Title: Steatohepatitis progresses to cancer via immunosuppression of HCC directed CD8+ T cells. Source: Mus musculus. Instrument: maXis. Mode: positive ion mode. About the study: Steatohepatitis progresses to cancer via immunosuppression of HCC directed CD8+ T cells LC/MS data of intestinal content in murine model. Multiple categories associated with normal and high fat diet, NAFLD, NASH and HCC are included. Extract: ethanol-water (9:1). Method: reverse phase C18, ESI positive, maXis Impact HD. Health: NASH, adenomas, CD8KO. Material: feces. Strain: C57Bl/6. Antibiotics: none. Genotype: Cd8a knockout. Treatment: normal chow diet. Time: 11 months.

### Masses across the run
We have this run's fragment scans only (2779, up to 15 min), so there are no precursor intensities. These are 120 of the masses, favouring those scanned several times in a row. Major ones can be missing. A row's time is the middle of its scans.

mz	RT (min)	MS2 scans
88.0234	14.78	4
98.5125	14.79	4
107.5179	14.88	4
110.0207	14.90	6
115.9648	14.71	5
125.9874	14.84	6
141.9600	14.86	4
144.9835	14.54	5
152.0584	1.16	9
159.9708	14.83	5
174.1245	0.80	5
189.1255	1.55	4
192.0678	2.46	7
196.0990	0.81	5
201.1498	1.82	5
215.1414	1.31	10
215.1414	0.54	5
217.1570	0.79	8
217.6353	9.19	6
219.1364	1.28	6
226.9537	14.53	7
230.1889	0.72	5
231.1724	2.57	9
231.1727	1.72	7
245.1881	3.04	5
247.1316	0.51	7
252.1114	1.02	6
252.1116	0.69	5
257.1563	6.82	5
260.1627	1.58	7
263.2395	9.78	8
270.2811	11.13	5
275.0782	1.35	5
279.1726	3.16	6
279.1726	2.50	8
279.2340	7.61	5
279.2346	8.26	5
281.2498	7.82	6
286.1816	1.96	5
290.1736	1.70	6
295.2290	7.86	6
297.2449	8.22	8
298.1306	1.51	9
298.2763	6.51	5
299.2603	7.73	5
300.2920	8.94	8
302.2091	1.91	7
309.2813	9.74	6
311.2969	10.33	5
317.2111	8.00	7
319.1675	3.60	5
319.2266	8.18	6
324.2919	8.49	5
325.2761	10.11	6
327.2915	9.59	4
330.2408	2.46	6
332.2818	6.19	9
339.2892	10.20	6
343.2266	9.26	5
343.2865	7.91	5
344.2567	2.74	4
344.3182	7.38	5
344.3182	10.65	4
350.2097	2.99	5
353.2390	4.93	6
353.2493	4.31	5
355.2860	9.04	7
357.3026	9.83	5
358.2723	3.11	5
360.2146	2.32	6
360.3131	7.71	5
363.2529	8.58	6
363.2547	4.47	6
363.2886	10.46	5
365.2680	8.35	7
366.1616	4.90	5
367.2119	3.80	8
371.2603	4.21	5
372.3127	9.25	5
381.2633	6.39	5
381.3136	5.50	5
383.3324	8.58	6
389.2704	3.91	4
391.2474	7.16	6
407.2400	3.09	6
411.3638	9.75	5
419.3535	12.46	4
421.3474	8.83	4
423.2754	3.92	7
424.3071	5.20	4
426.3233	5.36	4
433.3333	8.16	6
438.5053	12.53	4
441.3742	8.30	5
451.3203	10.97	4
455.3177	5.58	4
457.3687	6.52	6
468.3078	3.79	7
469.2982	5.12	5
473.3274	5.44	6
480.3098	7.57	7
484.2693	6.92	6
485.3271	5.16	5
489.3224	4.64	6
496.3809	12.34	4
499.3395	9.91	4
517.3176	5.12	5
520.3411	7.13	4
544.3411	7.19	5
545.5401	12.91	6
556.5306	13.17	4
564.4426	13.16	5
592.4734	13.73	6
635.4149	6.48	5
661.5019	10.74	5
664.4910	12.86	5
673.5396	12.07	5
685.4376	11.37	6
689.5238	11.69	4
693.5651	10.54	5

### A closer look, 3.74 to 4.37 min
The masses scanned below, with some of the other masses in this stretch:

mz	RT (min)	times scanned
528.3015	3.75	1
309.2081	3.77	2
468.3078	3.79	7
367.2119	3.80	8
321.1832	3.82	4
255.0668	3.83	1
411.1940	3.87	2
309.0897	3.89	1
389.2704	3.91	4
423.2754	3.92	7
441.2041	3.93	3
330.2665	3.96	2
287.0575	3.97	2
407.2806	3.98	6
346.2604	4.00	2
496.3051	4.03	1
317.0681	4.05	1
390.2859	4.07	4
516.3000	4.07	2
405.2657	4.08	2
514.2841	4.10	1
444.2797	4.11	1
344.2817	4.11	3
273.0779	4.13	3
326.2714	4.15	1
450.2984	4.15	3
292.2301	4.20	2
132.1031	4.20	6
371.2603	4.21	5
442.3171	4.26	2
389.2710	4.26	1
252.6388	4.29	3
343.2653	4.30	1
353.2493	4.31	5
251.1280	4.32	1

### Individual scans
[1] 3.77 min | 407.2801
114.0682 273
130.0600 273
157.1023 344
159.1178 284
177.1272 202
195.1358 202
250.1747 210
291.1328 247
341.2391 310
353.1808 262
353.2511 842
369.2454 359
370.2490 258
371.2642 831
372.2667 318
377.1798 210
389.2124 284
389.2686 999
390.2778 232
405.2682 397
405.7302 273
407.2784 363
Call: Losses from the precursor: H2O to 389.2686, 3 H2O to 353.2511. Fragments with one fitting formula: 159.1178 C12H15+, 157.1023 C12H13+.

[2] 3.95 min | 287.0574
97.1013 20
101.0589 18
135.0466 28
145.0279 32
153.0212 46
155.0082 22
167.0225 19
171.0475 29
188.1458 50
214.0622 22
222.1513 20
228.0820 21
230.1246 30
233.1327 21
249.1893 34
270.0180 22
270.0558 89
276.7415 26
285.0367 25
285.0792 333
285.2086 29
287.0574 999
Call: Best ion formula, uncertain: C15H11O6+. This scan alone may not settle the call.

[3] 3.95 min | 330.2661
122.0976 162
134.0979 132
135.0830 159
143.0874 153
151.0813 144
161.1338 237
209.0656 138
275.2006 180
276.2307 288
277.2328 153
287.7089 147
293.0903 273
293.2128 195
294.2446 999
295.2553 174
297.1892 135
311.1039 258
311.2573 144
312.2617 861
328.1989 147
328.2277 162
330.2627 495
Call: Best ion formula, uncertain: C18H36NO4+. Some main peaks are unassigned, so the spectrum may be mixed.

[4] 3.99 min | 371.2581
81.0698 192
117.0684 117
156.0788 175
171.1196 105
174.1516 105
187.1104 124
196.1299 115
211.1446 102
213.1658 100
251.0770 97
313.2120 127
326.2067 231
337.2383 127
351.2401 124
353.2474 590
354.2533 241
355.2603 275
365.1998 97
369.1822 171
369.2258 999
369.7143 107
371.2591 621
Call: Best ion formula, uncertain: C24H35O3+. This scan alone may not settle the call.

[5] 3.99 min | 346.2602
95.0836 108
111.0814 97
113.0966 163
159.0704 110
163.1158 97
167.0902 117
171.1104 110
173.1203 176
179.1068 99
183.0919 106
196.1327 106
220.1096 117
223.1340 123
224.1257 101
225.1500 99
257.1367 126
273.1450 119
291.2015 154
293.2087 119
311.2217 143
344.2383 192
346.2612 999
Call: Best ion formula, uncertain: C18H36NO5+. This scan alone may not settle the call.

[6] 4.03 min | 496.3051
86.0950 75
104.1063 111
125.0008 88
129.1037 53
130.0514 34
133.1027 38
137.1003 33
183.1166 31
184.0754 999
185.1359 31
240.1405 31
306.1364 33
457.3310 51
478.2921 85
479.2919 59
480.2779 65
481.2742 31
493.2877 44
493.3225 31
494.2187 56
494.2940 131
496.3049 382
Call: Likely formula C23H46NO8P ([M+H]+, ion C23H47NO8P+). Estimated probability 0.87.
Assigned peaks:
- 104.1063: C5H14NO+
- 125.0008: C2H6O4P+
- 478.2921: C23H45NO7P+ loss of H2O
- 480.2779: C22H43NO8P+ loss of CH4
- 496.3049: C23H47NO8P+ precursor

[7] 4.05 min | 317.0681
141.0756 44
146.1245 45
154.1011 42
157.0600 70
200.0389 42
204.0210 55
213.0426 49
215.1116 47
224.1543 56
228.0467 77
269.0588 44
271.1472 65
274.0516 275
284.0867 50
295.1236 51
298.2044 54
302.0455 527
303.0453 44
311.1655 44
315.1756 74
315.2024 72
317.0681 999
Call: Best ion formula, uncertain: C16H13O7+.

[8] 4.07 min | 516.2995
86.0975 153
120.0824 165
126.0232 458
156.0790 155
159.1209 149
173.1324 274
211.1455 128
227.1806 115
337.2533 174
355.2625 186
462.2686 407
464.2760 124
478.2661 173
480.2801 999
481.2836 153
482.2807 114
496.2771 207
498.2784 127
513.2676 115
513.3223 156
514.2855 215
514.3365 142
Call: [M+H]+ of C26H45NO7S; a weak lead is taurohyocholic acid, CC(CCC(=O)NCCS(=O)(=O)O)C1CCC2C3C(O)C(O)C4CC(O)CCC4(C)C3CCC12C or something close to it. Estimated probability 0.55.
Assigned peaks:
- 86.0975: C5H12N+
- 120.0824: C8H10N+
- 126.0232: C2H8NO3S+
- 159.1209: C9H19S+
- 173.1324: C13H17+
- 227.1806: C17H23+
- 337.2533: C24H33O+
- 355.2625: C24H35O2+
- 462.2686: C26H40NO4S+ loss of 3 H2O
- 480.2801: C26H42NO5S+ loss of 2 H2O

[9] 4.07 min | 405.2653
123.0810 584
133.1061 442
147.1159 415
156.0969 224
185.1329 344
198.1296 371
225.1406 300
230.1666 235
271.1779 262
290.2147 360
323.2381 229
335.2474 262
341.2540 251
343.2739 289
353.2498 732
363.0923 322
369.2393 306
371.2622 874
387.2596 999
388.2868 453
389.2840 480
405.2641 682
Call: Likely formula C24H36O5 ([M+H]+, ion C24H37O5+). Some main peaks are unassigned, so the spectrum may be mixed.

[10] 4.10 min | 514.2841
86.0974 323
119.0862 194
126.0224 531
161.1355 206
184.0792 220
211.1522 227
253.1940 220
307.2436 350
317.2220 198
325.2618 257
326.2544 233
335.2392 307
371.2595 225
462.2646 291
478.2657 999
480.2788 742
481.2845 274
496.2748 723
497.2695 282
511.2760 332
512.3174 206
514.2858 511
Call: Likely formula C26H43NO7S ([M+H]+, ion C26H44NO7S+). Estimated probability 0.84. Likely class: Steroids and steroid derivatives.
Assigned peaks:
- 86.0974: C5H12N+
- 119.0862: C9H11+
- 126.0224: C2H8NO3S+
- 161.1355: C9H21S+
- 184.0792: C9H14NOS+
- 211.1522: C13H23S+
- 307.2436: C23H31+
- 326.2544: C19H36NOS+ loss of C7H8O6
- 335.2392: C24H31O+
- 371.2595: C24H35O3+
- 478.2657: C26H40NO5S+ loss of 2 H2O
- 496.2748: C26H42NO6S+ loss of H2O
- 514.2858: C26H44NO7S+ precursor

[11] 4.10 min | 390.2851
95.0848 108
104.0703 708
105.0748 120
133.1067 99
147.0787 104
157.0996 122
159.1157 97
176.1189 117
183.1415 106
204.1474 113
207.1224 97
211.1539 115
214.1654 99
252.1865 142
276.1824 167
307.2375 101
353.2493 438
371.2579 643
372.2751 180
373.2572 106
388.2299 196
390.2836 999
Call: Losses from the precursor: NH3 to 373.2572, H2O to 372.2751. Fragments with one fitting formula: 104.0703 C4H10NO2+.

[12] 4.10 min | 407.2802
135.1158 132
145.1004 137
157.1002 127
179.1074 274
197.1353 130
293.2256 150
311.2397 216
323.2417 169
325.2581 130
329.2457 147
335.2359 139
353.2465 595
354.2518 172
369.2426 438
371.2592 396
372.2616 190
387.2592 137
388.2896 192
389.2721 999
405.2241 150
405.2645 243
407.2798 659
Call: Ion formula C24H39O5+; adduct and structure open. This scan alone may not settle the call.

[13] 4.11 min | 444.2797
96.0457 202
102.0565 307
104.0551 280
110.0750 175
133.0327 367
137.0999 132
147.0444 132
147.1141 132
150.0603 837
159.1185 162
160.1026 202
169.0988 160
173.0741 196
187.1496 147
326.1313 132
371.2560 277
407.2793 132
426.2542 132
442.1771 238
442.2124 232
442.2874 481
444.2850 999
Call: Fragments with one fitting formula: 159.1185 C12H15+, 102.0565 C4H8NO2+, 96.0457 C5H6NO+.

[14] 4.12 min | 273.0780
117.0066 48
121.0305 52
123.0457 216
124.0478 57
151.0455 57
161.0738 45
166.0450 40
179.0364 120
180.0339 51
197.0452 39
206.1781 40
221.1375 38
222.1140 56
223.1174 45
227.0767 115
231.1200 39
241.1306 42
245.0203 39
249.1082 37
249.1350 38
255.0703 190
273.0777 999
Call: Likely formula C15H12O5 ([M+H]+, ion C15H13O5+).

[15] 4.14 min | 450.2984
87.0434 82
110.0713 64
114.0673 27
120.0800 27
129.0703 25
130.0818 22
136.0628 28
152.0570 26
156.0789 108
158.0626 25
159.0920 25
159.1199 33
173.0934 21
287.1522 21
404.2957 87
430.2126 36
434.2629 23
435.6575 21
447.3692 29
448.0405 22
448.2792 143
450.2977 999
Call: Best ion formula, uncertain: C24H40N3O5+. Estimated probability 0.57.
Assigned peaks:
- 110.0713: C5H8N3+
- 114.0673: C4H8N3O+
- 129.0703: C10H9+
- 152.0570: C4H10NO5+
- 159.0920: C10H11N2+
- 173.0934: C7H13N2O3+
- 404.2957: C23H38N3O3+ loss of CH2O2
- 450.2977: C24H40N3O5+ precursor

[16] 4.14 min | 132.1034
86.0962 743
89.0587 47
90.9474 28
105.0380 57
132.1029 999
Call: Best ion formula, uncertain: C6H14NO2+. This scan alone may not settle the call. Estimated probability 0.63.
Assigned peaks:
- 86.0962: C5H12N+ loss of CH2O2
- 132.1029: C6H14NO2+ precursor
Chance of each structure for C6H13NO2 [M+H]+:
- Isoleucine, CCC(C)C(N)C(=O)O (16%)
- Leucine, CC(C)CC(N)C(=O)O (3%)
- none of these (81%)

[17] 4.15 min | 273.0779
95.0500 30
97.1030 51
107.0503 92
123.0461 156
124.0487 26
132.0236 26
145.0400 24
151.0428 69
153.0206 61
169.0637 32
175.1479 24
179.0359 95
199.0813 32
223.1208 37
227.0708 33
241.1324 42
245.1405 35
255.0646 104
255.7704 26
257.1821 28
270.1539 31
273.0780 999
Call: Ion formula C15H13O5+; adduct and structure open.

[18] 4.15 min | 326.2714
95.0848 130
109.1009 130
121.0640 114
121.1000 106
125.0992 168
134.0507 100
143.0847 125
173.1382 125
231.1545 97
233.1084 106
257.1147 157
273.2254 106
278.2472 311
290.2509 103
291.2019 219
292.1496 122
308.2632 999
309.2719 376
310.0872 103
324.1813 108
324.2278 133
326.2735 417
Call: Best ion formula, uncertain: C19H36NO3+.

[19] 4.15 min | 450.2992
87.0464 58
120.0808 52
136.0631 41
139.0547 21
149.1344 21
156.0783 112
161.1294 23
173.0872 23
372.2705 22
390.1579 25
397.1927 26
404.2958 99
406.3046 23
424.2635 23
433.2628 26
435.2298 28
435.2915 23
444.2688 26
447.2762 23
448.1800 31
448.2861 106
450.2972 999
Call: Losses from the precursor: CH2O2 to 404.2958. Fragments with one fitting formula: 149.1344 C11H17+. Ranked ion formulas (unconfirmed): C24H40N3O5+ 0.26.

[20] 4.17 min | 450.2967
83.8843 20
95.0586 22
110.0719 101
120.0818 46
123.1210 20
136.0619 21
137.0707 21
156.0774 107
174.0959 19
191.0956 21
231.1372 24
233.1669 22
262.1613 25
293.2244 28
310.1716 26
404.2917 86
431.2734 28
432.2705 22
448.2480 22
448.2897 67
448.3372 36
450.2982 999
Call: Best ion formula, uncertain: C24H40N3O5+. Estimated probability 0.50.
Assigned peaks:
- 110.0719: C5H8N3+
- 120.0818: C8H10N+
- 136.0619: C4H10NO4+
- 137.0707: C7H9N2O+
- 156.0774: C6H10N3O2+
- 233.1669: C14H21N2O+
- 293.2244: C17H29N2O2+ loss of C7H11NO3
- 404.2917: C23H38N3O3+ loss of CH2O2
- 450.2982: C24H40N3O5+ precursor

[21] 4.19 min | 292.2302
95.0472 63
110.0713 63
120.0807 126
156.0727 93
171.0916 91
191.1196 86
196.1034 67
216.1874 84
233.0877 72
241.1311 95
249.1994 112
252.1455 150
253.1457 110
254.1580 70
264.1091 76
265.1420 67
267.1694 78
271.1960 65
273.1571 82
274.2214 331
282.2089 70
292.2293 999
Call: Ion formula C18H30NO2+; adduct and structure open. This scan alone may not settle the call.

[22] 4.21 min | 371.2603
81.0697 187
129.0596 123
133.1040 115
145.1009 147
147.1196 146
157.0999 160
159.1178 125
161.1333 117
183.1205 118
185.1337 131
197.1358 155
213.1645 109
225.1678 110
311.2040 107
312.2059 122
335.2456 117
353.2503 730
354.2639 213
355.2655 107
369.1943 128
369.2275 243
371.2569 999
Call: Best ion formula, uncertain: C24H35O3+.

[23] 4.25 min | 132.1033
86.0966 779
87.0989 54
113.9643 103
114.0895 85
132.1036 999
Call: [M+H]+ of C6H13NO2; a weak lead is Leucine, CC(C)CC(N)C(=O)O or something close to it. Estimated probability 0.61.
Assigned peaks:
- 86.0966: C5H12N+ loss of CH2O2
- 132.1036: C6H14NO2+ precursor

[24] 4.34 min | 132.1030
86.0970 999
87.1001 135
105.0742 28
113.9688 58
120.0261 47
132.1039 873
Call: [M+H]+ of C6H13NO2; a weak lead is Leucine, CC(C)CC(N)C(=O)O or something close to it. Estimated probability 0.61. Likely class: Carboxylic acids and derivatives.
Assigned peaks:
- 86.0970: C5H12N+ loss of CH2O2
- 132.1039: C6H14NO2+ precursor

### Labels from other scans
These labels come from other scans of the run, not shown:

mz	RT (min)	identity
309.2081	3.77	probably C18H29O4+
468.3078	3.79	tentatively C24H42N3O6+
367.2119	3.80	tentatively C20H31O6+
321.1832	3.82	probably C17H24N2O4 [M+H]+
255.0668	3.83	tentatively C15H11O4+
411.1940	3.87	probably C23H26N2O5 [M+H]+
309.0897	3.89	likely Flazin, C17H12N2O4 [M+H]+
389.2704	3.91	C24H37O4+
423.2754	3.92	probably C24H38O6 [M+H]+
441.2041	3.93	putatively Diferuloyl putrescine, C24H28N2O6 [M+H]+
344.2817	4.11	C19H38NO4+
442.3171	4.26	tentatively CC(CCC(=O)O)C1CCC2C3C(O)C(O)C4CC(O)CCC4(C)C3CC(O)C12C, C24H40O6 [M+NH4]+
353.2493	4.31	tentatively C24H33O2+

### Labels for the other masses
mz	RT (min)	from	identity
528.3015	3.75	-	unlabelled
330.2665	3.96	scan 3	tentatively C18H36NO4+ (the spectrum may be mixed)
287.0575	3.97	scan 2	tentatively C15H11O6+
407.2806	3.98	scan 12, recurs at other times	probably C24H39O5+ (perhaps background, or a peak's tail)
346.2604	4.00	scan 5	tentatively C18H36NO5+
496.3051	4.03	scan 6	probably C23H46NO8P [M+H]+
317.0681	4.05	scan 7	tentatively C16H13O7+
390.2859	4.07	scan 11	unlabelled
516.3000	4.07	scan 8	tentatively taurohyocholic acid or an isomer, C26H45NO7S [M+H]+
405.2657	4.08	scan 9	probably C24H36O5 [M+H]+ (the spectrum may be mixed)
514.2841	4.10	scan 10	probably C26H43NO7S [M+H]+
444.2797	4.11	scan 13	unlabelled
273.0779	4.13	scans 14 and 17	probably C15H12O5 [M+H]+
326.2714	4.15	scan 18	tentatively C19H36NO3+
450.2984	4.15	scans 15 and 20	tentatively C24H40N3O5+
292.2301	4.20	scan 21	probably C18H30NO2+
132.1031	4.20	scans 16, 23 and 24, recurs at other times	tentatively Leucine or an isomer, C6H13NO2 [M+H]+ (perhaps background, or a peak's tail)
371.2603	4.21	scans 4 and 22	tentatively C24H35O3+
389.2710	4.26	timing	probably [M+H-2H2O]+ of the molecule that gives 442.3171 (C24H40O6)
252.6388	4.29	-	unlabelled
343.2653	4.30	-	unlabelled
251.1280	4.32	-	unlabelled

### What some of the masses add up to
- At 4.26 min, 2 masses probably come from one molecule, tentatively CC(CCC(=O)O)C1CCC2C3C(O)C(O)C4CC(O)CCC4(C)C3CC(O)C12C (C24H40O6): 442.3171 [M+NH4]+ and 389.2710 [M+H-2H2O]+.